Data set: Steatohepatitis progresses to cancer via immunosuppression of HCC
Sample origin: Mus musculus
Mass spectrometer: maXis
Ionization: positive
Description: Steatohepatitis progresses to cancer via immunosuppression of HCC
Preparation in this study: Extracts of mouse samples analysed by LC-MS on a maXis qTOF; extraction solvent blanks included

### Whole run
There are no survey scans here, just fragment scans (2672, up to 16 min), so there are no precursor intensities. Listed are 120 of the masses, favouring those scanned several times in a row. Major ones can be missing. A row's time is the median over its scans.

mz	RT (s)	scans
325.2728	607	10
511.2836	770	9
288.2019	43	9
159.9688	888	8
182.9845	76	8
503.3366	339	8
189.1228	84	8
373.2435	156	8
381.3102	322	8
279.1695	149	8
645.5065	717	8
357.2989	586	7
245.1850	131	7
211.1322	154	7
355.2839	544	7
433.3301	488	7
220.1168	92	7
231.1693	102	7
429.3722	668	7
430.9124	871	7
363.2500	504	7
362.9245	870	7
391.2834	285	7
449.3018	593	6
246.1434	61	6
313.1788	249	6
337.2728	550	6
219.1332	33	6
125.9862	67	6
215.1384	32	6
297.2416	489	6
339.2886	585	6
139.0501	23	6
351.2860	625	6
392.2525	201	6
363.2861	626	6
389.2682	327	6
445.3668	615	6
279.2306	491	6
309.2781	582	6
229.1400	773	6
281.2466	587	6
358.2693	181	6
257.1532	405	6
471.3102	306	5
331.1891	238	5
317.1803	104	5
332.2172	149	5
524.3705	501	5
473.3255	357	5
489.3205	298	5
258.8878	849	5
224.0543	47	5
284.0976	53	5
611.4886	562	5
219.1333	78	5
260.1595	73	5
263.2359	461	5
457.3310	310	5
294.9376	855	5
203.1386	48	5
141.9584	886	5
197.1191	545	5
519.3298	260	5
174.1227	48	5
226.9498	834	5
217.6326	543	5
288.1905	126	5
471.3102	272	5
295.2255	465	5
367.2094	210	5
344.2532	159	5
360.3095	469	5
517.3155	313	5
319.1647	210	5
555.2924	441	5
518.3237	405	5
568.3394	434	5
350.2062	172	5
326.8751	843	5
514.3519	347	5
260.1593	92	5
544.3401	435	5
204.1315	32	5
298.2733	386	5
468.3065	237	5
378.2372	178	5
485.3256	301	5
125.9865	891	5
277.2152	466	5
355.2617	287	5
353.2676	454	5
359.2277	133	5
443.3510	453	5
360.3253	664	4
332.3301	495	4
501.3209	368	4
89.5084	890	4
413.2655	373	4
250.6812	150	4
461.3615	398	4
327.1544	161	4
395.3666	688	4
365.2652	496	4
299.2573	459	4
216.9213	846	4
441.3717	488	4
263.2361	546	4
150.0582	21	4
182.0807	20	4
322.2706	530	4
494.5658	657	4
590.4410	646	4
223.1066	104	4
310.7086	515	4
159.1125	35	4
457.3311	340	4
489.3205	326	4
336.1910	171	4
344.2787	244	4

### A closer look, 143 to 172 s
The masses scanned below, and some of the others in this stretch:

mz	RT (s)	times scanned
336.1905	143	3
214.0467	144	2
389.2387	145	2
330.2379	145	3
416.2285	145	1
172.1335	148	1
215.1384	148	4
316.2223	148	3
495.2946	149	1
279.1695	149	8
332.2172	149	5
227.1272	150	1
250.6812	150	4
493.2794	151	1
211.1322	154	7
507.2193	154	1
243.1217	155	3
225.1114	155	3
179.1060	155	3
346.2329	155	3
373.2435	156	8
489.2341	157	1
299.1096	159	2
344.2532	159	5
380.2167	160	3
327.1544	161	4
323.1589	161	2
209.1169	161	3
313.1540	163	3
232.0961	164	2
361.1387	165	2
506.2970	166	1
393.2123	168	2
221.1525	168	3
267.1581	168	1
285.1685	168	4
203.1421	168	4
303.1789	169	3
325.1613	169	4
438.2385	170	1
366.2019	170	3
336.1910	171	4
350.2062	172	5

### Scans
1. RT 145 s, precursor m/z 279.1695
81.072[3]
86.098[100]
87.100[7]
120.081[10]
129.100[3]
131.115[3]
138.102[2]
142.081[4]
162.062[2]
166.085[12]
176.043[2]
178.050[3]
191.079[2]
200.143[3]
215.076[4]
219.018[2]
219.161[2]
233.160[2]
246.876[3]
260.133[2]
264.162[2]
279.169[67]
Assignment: Ion formula probably C15H23N2O3+. Some main peaks are unassigned, so the spectrum may be mixed.

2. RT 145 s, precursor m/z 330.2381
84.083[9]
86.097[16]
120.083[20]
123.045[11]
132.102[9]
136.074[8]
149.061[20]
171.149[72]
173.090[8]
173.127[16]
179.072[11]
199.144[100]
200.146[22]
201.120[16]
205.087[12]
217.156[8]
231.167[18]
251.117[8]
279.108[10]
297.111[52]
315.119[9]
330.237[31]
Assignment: Ion C16H32N3O4+, likely [M+H]+ of C16H31N3O4; structure open.

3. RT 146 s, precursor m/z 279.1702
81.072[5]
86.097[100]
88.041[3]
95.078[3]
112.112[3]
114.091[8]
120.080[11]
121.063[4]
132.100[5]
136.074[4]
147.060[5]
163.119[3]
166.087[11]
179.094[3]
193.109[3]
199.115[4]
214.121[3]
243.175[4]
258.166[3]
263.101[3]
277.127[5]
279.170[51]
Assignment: Composition C15H23N2O3+; not identified further.

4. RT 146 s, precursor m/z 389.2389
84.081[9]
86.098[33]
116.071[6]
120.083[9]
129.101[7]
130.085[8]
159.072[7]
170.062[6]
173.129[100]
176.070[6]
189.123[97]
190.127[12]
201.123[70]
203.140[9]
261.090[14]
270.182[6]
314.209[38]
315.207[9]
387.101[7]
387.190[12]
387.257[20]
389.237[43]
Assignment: Ion C17H33N4O6+, likely [M+H]+ of C17H32N4O6; structure open. This scan alone may not settle the call. Estimated probability 0.88.
Fragment ions: 84.081 C5H10N+ | 116.071 C5H10NO2+ | 130.085 C6H12NO2+ | 173.129 C8H17N2O2+ | 176.070 C10H10NO2+ | 189.123 C8H17N2O3+ | 201.123 C9H17N2O3+ | 203.140 C9H19N2O3+ | 389.237 C17H33N4O6+ precursor

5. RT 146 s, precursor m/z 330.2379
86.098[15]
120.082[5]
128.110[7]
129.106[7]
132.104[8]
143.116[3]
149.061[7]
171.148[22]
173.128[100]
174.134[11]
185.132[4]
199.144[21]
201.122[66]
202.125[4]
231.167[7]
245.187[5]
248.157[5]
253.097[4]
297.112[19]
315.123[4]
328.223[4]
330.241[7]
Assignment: Ion C16H32N3O4+, likely [M+H]+ of C16H31N3O4; structure open. Estimated probability 0.75.
Fragment ions: 171.148 C9H19N2O+ | 173.128 C8H17N2O2+ | 199.144 C10H19N2O2+ | 201.122 C9H17N2O3+ | 330.241 C16H32N3O4+ precursor

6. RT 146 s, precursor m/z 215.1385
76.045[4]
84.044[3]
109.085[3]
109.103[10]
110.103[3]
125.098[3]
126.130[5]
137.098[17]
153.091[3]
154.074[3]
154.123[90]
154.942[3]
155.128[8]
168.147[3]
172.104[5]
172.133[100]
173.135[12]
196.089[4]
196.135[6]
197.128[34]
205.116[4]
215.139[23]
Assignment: Ion C10H19N2O3+, likely [M+H]+ of C10H18N2O3; structure open. This scan alone may not settle the call. Estimated probability 0.92.
Structure candidates for C10H18N2O3 [M+H]+, most likely first: Dethiobiotin, CC1NC(=O)NC1CCCCCC(=O)O: 0.23 | not listed: 0.77
Fragment ions: 154.123 C9H16NO+ (loss of CH3NO2) | 172.133 C9H18NO2+ (loss of HNCO) | 197.128 C10H17N2O2+ (loss of H2O) | 215.139 C10H19N2O3+ precursor

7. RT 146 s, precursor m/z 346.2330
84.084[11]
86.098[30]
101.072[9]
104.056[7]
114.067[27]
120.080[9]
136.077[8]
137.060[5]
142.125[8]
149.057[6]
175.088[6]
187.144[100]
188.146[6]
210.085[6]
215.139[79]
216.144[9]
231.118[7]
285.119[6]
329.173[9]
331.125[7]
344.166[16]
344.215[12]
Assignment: Ion formula probably C16H32N3O5+. Estimated probability 0.58.
Structure candidates for C16H31N3O5 [M+H]+, most likely first: Thr-Ile-Ile, CCC(C)C(NC(=O)C(NC(=O)C(N)C(C)O)C(C)CC)C(=O)O: 0.21 | Thr-Leu-Ile, CCC(C)C(NC(=O)C(CC(C)C)NC(=O)C(N)C(C)O)C(=O)O: 0.10 | Thr-Ile-Leu, CCC(C)C(NC(=O)C(N)C(C)O)C(=O)NC(CC(C)C)C(=O)O: 0.09 | Thr-Leu-Leu, CC(C)CC(NC(=O)C(CC(C)C)NC(=O)C(N)C(C)O)C(=O)O: 0.08 | not listed: 0.52
Fragment ions: 120.080 C8H10N+ | 137.060 C8H9O2+ | 187.144 C9H19N2O2+ | 215.139 C10H19N2O3+

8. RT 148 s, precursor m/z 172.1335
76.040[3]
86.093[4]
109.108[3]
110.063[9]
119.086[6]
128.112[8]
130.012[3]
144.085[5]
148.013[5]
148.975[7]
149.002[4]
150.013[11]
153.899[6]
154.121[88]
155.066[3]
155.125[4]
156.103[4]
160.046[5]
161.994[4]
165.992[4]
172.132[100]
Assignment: Composition C9H18NO2+; not identified further. This scan alone may not settle the call.

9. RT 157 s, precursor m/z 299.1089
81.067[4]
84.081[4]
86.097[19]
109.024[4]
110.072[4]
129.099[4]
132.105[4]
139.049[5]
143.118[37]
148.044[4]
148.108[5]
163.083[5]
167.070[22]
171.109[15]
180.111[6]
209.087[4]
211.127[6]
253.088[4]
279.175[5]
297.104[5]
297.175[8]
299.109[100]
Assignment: By mass alone: 84.081 C5H10N+.

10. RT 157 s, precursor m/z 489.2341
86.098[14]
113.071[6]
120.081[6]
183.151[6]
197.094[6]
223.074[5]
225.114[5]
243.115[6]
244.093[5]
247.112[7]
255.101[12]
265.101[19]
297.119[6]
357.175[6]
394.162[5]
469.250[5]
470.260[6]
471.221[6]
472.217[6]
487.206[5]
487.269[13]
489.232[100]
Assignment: By mass alone: 120.081 C8H10N+, 113.071 C5H9N2O+.

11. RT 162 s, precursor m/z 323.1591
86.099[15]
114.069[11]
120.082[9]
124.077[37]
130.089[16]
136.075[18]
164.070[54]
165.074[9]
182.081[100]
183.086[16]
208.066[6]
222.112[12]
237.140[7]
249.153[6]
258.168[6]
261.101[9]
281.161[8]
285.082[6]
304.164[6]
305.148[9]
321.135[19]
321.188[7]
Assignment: Composition C16H23N2O5+; not identified further. Estimated probability 0.95.
Fragment ions: 136.075 C8H10NO+ | 164.070 C9H10NO2+ | 182.081 C9H12NO3+ | 222.112 C12H16NO3+ | 305.148 C16H21N2O4+ (loss of H2O)

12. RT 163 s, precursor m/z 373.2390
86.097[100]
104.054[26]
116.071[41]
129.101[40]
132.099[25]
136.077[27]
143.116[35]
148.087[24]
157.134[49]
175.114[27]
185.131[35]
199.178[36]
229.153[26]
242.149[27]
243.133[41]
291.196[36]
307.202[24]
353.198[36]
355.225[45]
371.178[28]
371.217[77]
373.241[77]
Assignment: By mass alone: 116.071 C5H10NO2+.

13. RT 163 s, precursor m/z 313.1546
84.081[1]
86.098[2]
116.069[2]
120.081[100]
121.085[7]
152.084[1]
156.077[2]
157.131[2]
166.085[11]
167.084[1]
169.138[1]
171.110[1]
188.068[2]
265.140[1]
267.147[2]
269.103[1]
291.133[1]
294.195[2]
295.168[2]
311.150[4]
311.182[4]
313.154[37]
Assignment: [M+H]+ of C18H20N2O3: Phe-Phe, NC(Cc1ccccc1)C(=O)NC(Cc1ccccc1)C(=O)O, or an isomer much like it. Estimated probability 0.91.
Fragment ions: 120.081 C8H10N+ | 166.085 C9H12NO2+ | 313.154 C18H21N2O3+ precursor

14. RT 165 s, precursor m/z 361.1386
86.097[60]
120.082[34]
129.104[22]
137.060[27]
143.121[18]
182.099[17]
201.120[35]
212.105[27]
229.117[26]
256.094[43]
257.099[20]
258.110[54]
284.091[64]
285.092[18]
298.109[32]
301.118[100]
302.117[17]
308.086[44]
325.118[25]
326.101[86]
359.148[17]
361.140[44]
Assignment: Ion formula probably C18H21N2O6+.

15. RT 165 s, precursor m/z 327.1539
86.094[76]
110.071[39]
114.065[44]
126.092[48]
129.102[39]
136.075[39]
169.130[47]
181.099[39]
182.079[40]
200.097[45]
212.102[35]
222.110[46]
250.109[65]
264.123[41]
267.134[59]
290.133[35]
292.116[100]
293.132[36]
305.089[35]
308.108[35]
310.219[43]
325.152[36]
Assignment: Composition C15H23N2O6+; not identified further. This scan alone may not settle the call.

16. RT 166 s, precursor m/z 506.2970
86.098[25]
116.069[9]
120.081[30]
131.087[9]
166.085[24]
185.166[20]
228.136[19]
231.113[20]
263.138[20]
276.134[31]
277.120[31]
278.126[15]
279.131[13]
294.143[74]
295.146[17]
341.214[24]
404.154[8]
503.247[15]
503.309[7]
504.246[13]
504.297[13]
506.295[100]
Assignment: Ion formula probably C25H40N5O6+. Estimated probability 0.57.
Fragment ions: 120.081 C8H10N+ | 166.085 C9H12NO2+ | 231.113 C13H15N2O2+ | 263.138 C14H19N2O3+ | 276.134 C14H18N3O3+ | 279.131 C12H17N5O3+• | 294.143 C14H20N3O4+ | 506.295 C25H40N5O6+ precursor

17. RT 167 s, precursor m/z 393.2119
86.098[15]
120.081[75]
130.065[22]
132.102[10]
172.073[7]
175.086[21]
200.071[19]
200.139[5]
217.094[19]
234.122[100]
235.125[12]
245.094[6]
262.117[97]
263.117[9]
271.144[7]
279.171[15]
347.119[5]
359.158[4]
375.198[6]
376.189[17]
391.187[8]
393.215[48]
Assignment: Ion C19H29N4O5+, likely [M+H]+ of C19H28N4O5; structure open. Estimated probability 0.98.
Structure candidates for C19H28N4O5 [M+H]+, most likely first: Asn-Phe-Leu, CC(C)CC(NC(=O)C(Cc1ccccc1)NC(=O)C(N)CC(N)=O)C(=O)O: 0.19 | Asn-Phe-Ile, CCC(C)C(NC(=O)C(Cc1ccccc1)NC(=O)C(N)CC(N)=O)C(=O)O: 0.03 | not listed: 0.78
Fragment ions: 120.081 C8H10N+ | 130.065 C9H8N+ | 132.102 C6H14NO2+ | 175.086 C10H11N2O+ | 200.071 C12H10NO2+ | 200.139 C9H18N3O2+ | 234.122 C12H16N3O2+ | 262.117 C13H16N3O3+ | 263.117 C17H15N2O+ | 271.144 C16H19N2O2+ | 279.171 C15H23N2O3+ | 393.215 C19H29N4O5+ precursor

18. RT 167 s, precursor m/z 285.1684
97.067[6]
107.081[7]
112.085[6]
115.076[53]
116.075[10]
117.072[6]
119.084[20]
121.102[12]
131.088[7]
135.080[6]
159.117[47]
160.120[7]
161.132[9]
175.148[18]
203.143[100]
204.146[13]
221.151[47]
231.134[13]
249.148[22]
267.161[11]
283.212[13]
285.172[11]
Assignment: Ion C15H25O5+, likely [M+H]+ of C15H24O5; structure open. This scan alone may not settle the call. Estimated probability 0.70.
Fragment ions: 115.076 C6H11O2+ | 119.084 C9H11+ | 135.080 C9H11O+ | 159.117 C12H15+ | 161.132 C12H17+ | 175.148 C13H19+ | 203.143 C14H19O+ | 249.148 C15H21O3+ (loss of 2 H2O) | 285.172 C15H25O5+ precursor

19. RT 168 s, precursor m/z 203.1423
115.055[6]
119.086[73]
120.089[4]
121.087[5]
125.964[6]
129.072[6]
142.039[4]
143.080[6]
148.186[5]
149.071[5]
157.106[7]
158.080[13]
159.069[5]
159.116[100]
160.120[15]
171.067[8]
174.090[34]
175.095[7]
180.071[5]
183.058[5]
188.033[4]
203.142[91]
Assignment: Composition C14H19O+; not identified further. Estimated probability 0.99.
Fragment ions: 119.086 C9H11+ (loss of C5H8O) | 159.116 C12H15+ (loss of C2H4O) | 203.142 C14H19O+ precursor

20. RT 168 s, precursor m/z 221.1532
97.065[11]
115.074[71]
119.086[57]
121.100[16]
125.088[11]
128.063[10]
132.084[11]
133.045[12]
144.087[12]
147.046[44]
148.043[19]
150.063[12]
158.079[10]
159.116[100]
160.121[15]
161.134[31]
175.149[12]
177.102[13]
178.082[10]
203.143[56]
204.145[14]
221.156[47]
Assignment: Composition C14H21O2+; not identified further. Estimated probability 0.99.
Fragment ions: 97.065 C6H9O+ | 115.074 C6H11O2+ | 119.086 C9H11+ | 121.100 C9H13+ | 159.116 C12H15+ (loss of C2H6O2) | 203.143 C14H19O+ (loss of H2O)

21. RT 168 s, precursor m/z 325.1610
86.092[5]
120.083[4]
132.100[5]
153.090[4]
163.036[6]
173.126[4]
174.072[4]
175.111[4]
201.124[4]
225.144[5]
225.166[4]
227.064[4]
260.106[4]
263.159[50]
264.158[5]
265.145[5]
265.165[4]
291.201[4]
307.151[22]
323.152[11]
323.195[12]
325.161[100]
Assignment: Ion formula probably C15H26NaO6+.

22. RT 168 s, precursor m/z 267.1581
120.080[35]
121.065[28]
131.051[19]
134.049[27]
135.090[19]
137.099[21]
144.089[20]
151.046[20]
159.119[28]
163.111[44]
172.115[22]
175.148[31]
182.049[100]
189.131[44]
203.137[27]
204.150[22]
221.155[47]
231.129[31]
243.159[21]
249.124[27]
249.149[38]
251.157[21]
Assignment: Mass differences fit H2O to 249.149. By mass alone: 121.065 C8H9O+, 120.080 C8H10N+.

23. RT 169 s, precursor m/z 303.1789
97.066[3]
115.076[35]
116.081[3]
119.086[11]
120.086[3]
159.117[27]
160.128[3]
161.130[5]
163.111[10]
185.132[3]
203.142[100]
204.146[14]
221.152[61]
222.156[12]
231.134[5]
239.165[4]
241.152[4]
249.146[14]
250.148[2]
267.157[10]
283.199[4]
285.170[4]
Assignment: Ion C15H27O6+, likely [M+H]+ of C15H26O6; structure open. Estimated probability 0.86.
Fragment ions: 115.076 C6H11O2+ | 119.086 C9H11+ | 159.117 C12H15+ | 163.111 C11H15O+ | 203.142 C14H19O+ | 221.152 C14H21O2+ | 249.146 C15H21O3+ (loss of 3 H2O) | 267.157 C15H23O4+ (loss of 2 H2O)

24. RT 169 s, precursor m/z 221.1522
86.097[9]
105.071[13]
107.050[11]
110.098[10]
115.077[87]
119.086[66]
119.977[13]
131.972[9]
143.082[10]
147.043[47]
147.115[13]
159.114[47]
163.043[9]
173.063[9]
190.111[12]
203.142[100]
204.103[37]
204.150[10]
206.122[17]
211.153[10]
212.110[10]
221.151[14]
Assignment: Composition C14H21O2+; not identified further.

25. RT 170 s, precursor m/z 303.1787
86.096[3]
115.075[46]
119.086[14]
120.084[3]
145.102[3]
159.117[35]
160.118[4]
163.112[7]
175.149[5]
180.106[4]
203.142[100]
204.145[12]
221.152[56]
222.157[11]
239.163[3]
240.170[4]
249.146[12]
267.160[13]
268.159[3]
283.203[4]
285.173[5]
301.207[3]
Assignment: Ion C15H27O6+, likely [M+H]+ of C15H26O6; structure open. Estimated probability 0.85. Likely class: Prenol lipids.
Fragment ions: 115.075 C6H11O2+ | 119.086 C9H11+ | 159.117 C12H15+ | 163.112 C11H15O+ | 203.142 C14H19O+ | 221.152 C14H21O2+ | 267.160 C15H23O4+ (loss of 2 H2O)

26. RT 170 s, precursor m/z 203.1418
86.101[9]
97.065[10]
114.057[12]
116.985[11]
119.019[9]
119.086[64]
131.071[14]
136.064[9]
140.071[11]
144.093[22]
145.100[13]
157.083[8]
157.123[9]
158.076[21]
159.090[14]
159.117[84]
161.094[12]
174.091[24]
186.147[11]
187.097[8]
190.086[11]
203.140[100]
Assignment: By mass alone: 159.117 C12H15+, 159.090 C10H11N2+, 145.100 C11H13+, 119.086 C9H11+, 97.065 C6H9O+.

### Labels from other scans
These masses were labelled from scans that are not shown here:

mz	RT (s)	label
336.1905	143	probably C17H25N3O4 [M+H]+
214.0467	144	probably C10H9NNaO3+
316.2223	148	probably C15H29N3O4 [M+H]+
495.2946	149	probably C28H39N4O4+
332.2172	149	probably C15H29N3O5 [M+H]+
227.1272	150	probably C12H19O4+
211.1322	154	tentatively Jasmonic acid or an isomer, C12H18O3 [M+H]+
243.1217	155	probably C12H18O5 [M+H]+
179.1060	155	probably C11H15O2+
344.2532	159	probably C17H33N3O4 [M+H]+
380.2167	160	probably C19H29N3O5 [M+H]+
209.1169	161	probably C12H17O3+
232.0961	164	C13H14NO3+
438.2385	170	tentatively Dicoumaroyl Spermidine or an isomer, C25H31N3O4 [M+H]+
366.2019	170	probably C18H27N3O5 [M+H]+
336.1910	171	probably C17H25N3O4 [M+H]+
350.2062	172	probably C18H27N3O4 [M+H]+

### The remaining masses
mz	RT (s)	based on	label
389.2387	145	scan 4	probably C17H32N4O6 [M+H]+
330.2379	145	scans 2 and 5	probably C16H31N3O4 [M+H]+
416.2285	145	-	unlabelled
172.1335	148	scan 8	probably C9H18NO2+
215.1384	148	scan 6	probably C10H18N2O3 [M+H]+
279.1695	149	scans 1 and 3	tentatively C15H23N2O3+ (the spectrum may be mixed)
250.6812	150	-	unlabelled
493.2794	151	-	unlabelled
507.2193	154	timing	probably [2M+Na]+ of the molecule that gives 243.1217 (C12H18O5)
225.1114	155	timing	probably [M+H-H2O]+ of the molecule that gives 243.1217 (C12H18O5)
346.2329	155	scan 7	tentatively C16H32N3O5+
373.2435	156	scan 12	unlabelled
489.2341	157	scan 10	unlabelled
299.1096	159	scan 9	unlabelled
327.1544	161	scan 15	probably C15H23N2O6+
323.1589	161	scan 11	C16H23N2O5+
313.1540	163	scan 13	Phe-Phe or an isomer, C18H20N2O3 [M+H]+
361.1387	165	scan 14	tentatively C18H21N2O6+
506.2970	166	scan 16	tentatively C25H40N5O6+
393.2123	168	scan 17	probably C19H28N4O5 [M+H]+
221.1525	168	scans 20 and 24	C14H21O2+
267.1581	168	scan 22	unlabelled
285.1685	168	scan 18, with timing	probably [M+H-H2O]+ of the molecule that gives 303.1789 (C15H26O6)
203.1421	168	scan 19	C14H19O+
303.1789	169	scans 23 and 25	probably C15H26O6 [M+H]+
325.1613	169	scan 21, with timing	probably [M+Na]+ of the molecule that gives 303.1789 (C15H26O6)

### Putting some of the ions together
- At 155 s, 3 masses probably come from one molecule, C12H18O5: 243.1217 [M+H]+, 225.1114 [M+H-H2O]+ and 507.2193 [2M+Na]+.
- At 169 s, 3 masses probably come from one molecule, C15H26O6: 303.1789 [M+H]+, 325.1613 [M+Na]+ and 285.1685 [M+H-H2O]+.